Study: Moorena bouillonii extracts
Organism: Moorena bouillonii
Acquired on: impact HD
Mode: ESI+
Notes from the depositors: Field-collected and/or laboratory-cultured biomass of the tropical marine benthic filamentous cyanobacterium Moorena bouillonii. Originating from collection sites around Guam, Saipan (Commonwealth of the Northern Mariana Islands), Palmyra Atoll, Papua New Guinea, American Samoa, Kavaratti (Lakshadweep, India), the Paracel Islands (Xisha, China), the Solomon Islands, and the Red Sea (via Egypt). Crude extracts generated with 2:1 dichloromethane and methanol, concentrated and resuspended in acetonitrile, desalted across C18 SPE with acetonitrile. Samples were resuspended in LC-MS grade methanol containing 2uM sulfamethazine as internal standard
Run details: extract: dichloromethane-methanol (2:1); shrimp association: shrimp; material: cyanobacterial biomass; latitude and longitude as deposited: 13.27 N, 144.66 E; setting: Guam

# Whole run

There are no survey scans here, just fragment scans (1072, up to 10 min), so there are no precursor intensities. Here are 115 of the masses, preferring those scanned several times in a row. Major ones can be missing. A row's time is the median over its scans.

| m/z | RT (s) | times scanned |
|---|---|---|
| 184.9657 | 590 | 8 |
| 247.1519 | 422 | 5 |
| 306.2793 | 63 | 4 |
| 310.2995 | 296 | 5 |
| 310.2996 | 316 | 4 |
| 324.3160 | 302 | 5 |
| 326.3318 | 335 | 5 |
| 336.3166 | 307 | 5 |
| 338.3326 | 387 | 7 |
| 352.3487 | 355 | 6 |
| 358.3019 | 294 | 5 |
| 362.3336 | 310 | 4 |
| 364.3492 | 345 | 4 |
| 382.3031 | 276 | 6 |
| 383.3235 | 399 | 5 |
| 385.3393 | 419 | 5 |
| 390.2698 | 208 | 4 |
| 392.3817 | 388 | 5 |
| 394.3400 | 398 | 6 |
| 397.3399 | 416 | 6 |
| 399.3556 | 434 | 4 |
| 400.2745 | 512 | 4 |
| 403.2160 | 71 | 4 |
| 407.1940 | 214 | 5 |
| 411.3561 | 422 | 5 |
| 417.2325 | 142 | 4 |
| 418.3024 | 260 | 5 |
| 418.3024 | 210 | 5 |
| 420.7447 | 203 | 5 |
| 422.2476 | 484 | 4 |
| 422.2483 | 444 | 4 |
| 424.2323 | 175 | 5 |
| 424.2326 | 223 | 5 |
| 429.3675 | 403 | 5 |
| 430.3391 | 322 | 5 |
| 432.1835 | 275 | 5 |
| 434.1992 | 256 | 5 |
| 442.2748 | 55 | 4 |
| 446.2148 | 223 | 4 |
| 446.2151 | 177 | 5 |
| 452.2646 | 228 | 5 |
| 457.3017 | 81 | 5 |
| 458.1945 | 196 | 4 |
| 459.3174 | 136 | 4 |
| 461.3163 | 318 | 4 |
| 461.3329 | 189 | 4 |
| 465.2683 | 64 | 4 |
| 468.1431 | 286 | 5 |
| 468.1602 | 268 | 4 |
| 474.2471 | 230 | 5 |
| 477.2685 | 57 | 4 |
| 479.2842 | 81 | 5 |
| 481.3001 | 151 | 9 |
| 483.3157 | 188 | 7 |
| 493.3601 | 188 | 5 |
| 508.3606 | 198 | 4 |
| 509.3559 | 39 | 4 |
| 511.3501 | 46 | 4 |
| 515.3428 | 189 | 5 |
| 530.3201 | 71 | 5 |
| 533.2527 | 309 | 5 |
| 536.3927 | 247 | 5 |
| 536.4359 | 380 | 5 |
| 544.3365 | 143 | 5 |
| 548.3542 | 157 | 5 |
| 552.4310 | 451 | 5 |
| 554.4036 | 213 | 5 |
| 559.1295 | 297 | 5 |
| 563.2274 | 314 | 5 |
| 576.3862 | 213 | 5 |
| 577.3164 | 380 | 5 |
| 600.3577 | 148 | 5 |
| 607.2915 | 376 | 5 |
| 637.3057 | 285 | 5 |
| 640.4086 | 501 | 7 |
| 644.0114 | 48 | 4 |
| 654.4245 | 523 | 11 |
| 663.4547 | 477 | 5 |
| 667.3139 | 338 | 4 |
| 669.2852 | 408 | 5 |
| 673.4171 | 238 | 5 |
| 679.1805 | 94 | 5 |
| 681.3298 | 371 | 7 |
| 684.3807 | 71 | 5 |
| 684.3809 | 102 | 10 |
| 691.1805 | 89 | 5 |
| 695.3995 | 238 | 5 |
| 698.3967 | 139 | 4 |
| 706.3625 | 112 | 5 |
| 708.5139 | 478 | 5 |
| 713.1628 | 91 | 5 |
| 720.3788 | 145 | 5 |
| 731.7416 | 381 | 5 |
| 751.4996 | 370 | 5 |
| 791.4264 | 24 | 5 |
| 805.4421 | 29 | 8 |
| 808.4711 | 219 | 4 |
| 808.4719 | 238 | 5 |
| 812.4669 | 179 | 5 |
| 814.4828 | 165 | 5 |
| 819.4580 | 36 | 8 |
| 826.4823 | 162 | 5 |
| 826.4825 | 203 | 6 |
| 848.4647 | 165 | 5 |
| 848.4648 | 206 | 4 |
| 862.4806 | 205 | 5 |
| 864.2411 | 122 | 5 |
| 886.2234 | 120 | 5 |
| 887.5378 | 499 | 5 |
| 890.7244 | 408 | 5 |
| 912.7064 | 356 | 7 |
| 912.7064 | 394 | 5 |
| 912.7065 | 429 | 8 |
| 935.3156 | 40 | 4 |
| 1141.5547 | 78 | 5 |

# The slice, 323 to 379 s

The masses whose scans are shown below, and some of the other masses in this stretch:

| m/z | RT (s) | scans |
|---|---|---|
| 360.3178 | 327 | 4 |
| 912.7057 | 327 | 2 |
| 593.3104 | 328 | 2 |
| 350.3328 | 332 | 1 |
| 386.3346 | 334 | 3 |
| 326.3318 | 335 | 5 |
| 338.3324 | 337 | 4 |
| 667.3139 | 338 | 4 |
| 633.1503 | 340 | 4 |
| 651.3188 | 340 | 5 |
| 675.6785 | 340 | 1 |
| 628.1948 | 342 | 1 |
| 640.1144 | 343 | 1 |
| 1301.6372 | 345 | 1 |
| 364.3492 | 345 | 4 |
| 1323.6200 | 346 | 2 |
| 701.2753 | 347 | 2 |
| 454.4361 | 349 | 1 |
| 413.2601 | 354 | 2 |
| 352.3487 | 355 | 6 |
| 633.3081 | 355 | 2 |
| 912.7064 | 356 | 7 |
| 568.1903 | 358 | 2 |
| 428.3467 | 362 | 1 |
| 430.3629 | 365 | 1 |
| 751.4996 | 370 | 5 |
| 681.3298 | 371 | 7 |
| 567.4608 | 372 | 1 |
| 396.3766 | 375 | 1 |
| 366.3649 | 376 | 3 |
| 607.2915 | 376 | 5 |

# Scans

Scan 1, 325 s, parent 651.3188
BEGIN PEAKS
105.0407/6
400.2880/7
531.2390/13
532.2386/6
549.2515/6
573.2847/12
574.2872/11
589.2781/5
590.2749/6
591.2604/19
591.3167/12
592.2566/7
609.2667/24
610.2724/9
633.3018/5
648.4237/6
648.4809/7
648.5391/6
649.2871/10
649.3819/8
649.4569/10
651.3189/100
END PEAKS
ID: Ion formula probably C38H43N4O6+.

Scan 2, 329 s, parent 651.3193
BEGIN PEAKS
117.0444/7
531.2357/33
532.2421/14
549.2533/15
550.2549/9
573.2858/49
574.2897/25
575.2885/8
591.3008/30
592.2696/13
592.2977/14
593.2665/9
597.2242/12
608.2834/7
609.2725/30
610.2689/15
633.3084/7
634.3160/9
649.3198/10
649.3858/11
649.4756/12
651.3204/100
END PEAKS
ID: Ion formula probably C38H43N4O6+. This scan alone may not settle the call. Estimated probability 0.85.
Assigned peaks:
  117.0444 = C7H5N2+
  531.2357 = C30H33N3O6+•
  532.2421 = C30H34N3O6+
  573.2858 = C36H37N4O3+ (C2H6O3 lost)
  574.2897 = C33H40N3O6+ (C5H3N lost)
  592.2696 = C37H38NO6+ (CH5N3 lost)
  593.2665 = C36H37N2O6+ (C2H6N2 lost)
  609.2725 = C35H37N4O6+ (C3H6 lost)
  633.3084 = C38H41N4O5+ (H2O lost)
  634.3160 = C38H42N4O5+•
  651.3204 = C38H43N4O6+ (precursor)

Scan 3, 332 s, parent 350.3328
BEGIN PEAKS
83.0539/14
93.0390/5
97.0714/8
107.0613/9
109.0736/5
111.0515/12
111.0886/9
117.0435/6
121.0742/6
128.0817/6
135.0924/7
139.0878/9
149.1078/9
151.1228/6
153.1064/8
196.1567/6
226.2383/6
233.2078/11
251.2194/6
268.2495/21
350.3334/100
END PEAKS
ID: Low-mass fragments fit 149.1078 C9H13N2+, 128.0817 C5H10N3O+.

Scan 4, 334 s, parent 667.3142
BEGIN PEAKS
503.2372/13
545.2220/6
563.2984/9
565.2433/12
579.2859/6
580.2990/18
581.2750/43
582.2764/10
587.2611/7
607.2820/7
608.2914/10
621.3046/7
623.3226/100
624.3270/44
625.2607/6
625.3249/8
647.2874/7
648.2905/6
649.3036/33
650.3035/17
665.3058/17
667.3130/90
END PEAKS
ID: Ion formula probably C38H43N4O7+. Estimated probability 0.68.
Assigned peaks:
  503.2372 = C36H29N3+•
  565.2433 = C33H33N4O5+
  579.2859 = C36H39N2O5+ (C2H4N2O2 lost)
  581.2750 = C34H37N4O5+ (C4H6O2 lost)
  607.2820 = C37H39N2O6+ (CH4N2O lost)
  623.3226 = C37H43N4O5+ (CO2 lost)
  649.3036 = C38H41N4O6+ (H2O lost)
  667.3130 = C38H43N4O7+ (precursor)

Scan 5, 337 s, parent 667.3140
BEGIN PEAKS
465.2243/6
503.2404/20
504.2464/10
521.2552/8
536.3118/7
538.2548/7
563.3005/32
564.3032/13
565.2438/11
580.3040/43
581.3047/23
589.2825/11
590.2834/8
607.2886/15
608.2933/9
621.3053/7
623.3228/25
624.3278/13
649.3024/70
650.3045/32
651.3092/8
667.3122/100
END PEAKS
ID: Ion formula probably C38H43N4O7+. Estimated probability 0.55.
Assigned peaks:
  503.2404 = C29H33N3O5+•
  521.2552 = C32H33N4O3+
  538.2548 = C29H36N3O7+
  565.2438 = C33H33N4O5+
  621.3053 = C37H41N4O5+ (CH2O2 lost)
  623.3228 = C37H43N4O5+ (CO2 lost)
  649.3024 = C38H41N4O6+ (H2O lost)
  667.3122 = C38H43N4O7+ (precursor)

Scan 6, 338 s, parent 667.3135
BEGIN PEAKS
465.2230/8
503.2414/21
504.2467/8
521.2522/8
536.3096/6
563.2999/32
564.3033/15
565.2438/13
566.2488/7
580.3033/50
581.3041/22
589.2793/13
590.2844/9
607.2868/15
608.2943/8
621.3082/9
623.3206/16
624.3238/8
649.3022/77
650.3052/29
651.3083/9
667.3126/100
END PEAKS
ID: Ion formula probably C38H43N4O7+.

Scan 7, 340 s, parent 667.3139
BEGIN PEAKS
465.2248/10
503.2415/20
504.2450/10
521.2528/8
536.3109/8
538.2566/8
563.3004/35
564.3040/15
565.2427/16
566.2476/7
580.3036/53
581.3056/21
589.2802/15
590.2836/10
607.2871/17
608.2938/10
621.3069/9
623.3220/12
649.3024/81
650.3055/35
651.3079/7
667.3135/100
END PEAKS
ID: Ion formula probably C38H43N4O7+.

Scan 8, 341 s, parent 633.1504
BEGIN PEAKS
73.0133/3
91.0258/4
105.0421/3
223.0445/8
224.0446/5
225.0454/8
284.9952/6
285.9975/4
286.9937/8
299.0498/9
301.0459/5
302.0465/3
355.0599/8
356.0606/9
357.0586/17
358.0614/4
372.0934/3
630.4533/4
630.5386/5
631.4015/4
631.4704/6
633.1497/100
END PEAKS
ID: No confident match or formula.

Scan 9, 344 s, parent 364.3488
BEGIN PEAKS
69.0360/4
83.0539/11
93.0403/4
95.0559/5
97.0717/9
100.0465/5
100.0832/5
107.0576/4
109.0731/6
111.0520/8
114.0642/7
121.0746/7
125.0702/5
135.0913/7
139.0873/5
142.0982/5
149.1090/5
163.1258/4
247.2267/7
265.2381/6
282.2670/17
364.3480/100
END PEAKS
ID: Low-mass fragments fit 135.0913 C8H11N2+.

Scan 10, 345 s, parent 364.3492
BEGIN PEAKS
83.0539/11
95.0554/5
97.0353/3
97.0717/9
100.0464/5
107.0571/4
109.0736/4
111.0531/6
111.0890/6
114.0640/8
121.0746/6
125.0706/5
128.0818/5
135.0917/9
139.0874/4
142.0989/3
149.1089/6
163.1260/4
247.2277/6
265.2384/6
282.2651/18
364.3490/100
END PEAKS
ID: Low-mass fragments fit 135.0917 C8H11N2+, 128.0818 C5H10N3O+, 125.0706 C6H9N2O+.

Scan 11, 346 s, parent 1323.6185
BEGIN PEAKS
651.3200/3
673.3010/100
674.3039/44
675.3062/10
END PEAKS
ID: Ion formula probably C76H84N8NaO12+. This ion alone may not settle the call. Some main peaks are unassigned, so the spectrum may be mixed.

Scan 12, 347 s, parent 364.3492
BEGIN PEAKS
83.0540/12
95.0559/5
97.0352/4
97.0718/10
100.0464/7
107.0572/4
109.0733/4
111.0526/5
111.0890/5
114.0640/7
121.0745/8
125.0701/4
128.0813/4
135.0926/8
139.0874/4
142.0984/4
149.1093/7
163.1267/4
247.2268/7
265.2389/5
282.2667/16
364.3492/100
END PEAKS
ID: Low-mass fragments fit 128.0813 C5H10N3O+.

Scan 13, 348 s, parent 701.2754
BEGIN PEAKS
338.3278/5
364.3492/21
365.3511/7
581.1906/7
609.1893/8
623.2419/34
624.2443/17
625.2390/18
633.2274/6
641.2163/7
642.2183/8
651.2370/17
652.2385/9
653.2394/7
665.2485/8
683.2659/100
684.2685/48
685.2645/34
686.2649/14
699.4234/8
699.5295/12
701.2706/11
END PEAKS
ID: No confident match or formula.

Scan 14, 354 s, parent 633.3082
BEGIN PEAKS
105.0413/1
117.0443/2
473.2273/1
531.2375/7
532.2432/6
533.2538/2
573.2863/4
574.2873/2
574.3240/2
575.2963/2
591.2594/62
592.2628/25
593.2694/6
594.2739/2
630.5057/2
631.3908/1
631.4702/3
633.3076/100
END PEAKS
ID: Ion formula probably C38H41N4O5+. This ion alone may not settle the call. Estimated probability 0.65.
Assigned peaks:
  531.2375 = C33H31N4O3+
  573.2863 = C36H37N4O3+ (C2H4O2 lost)
  591.2594 = C35H35N4O5+ (C3H6 lost)
  633.3076 = C38H41N4O5+ (precursor)

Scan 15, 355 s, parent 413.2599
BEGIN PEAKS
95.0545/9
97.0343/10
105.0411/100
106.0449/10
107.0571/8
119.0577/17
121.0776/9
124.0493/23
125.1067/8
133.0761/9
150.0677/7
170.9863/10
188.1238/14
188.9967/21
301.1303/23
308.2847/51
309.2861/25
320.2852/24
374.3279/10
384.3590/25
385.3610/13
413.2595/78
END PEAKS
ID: Low-mass fragments fit 133.0761 C8H9N2+, 125.1067 C7H13N2+.

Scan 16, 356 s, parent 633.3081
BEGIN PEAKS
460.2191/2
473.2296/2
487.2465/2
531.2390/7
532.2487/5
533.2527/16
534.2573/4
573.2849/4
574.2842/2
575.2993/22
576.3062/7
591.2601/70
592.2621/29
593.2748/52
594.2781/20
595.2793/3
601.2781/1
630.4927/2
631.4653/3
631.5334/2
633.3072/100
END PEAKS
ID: Ion formula probably C38H41N4O5+. This ion alone may not settle the call. Estimated probability 0.59.
Assigned peaks:
  531.2390 = C33H31N4O3+
  532.2487 = C35H34NO4+
  533.2527 = C33H33N4O3+
  573.2849 = C36H37N4O3+ (C2H4O2 lost)
  591.2601 = C35H35N4O5+ (C3H6 lost)
  593.2748 = C35H37N4O5+ (C3H4 lost)
  633.3072 = C38H41N4O5+ (precursor)

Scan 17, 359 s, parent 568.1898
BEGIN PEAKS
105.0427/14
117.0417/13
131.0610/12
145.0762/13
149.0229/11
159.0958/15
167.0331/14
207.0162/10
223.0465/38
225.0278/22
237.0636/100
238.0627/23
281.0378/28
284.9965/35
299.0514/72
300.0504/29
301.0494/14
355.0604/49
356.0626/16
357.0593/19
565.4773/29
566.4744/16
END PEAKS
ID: Low-mass fragments fit 145.0762 C9H9N2+, 131.0610 C8H7N2+. Ranked ion formulas (unconfirmed): C23H30N5O12+, score 0.14.

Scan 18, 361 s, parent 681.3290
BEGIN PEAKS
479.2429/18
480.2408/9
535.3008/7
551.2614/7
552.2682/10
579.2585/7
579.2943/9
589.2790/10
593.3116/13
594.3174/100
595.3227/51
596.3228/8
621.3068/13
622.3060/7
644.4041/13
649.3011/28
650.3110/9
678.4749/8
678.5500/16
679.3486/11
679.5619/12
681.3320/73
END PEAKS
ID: Mass differences fit CH4O to 649.3011, C2H4O2 to 621.3068.

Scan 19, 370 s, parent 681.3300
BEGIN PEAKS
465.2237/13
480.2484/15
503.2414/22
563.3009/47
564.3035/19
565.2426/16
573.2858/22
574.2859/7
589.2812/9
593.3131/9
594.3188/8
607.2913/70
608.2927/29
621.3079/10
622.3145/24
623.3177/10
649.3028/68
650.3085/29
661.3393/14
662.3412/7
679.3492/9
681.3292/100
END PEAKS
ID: Mass differences fit CH4O to 649.3028, C2H4O2 to 621.3079.

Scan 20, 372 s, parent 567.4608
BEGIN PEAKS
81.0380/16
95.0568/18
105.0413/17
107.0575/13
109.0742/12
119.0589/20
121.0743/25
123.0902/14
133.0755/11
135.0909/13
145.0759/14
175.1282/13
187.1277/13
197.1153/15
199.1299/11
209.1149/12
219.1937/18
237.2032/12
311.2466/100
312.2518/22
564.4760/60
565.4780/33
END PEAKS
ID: Low-mass fragments fit 145.0759 C9H9N2+, 133.0755 C8H9N2+.

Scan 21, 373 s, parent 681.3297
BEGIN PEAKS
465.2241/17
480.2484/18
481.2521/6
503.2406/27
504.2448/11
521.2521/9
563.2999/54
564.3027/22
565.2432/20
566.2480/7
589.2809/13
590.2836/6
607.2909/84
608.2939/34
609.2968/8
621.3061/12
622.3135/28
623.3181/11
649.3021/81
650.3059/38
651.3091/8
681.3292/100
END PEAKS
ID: Mass differences fit CH4O to 649.3021, C2H4O2 to 621.3061.

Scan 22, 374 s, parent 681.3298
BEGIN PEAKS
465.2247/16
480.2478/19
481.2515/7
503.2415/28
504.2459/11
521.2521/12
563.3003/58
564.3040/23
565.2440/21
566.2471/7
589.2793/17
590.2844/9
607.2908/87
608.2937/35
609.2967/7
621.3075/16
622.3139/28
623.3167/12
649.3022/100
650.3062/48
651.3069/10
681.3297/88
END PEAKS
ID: Mass differences fit CH4O to 649.3022, C2H4O2 to 621.3075.

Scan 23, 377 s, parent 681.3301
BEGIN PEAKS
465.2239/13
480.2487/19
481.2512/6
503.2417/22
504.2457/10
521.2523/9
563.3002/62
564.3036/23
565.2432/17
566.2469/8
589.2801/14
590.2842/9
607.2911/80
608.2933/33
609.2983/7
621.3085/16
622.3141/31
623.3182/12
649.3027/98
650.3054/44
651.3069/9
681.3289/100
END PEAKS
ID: Mass differences fit CH4O to 649.3027, C2H4O2 to 621.3085.

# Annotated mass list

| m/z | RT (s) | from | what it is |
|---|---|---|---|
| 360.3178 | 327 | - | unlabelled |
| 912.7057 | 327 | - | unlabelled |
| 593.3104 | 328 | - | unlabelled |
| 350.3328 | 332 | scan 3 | unlabelled |
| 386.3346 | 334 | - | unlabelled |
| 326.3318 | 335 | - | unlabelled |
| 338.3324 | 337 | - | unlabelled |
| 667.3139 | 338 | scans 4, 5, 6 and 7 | tentatively C38H43N4O7+ |
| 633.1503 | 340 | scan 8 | unlabelled |
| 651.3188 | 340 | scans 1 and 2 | tentatively C38H43N4O6+ |
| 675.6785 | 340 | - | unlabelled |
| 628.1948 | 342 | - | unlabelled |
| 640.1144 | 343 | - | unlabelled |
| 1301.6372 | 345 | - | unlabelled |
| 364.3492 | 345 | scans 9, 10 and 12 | unlabelled |
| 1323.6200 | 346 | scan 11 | tentatively C76H84N8NaO12+ (the spectrum may be mixed) |
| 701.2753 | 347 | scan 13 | unlabelled |
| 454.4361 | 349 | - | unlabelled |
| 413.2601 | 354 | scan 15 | unlabelled |
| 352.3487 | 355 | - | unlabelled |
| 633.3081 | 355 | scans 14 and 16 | tentatively C38H41N4O5+ |
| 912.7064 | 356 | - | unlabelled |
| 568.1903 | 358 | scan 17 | unlabelled |
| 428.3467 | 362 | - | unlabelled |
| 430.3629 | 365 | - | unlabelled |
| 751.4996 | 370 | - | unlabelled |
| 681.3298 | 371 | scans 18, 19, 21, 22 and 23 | unlabelled |
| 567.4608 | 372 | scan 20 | unlabelled |
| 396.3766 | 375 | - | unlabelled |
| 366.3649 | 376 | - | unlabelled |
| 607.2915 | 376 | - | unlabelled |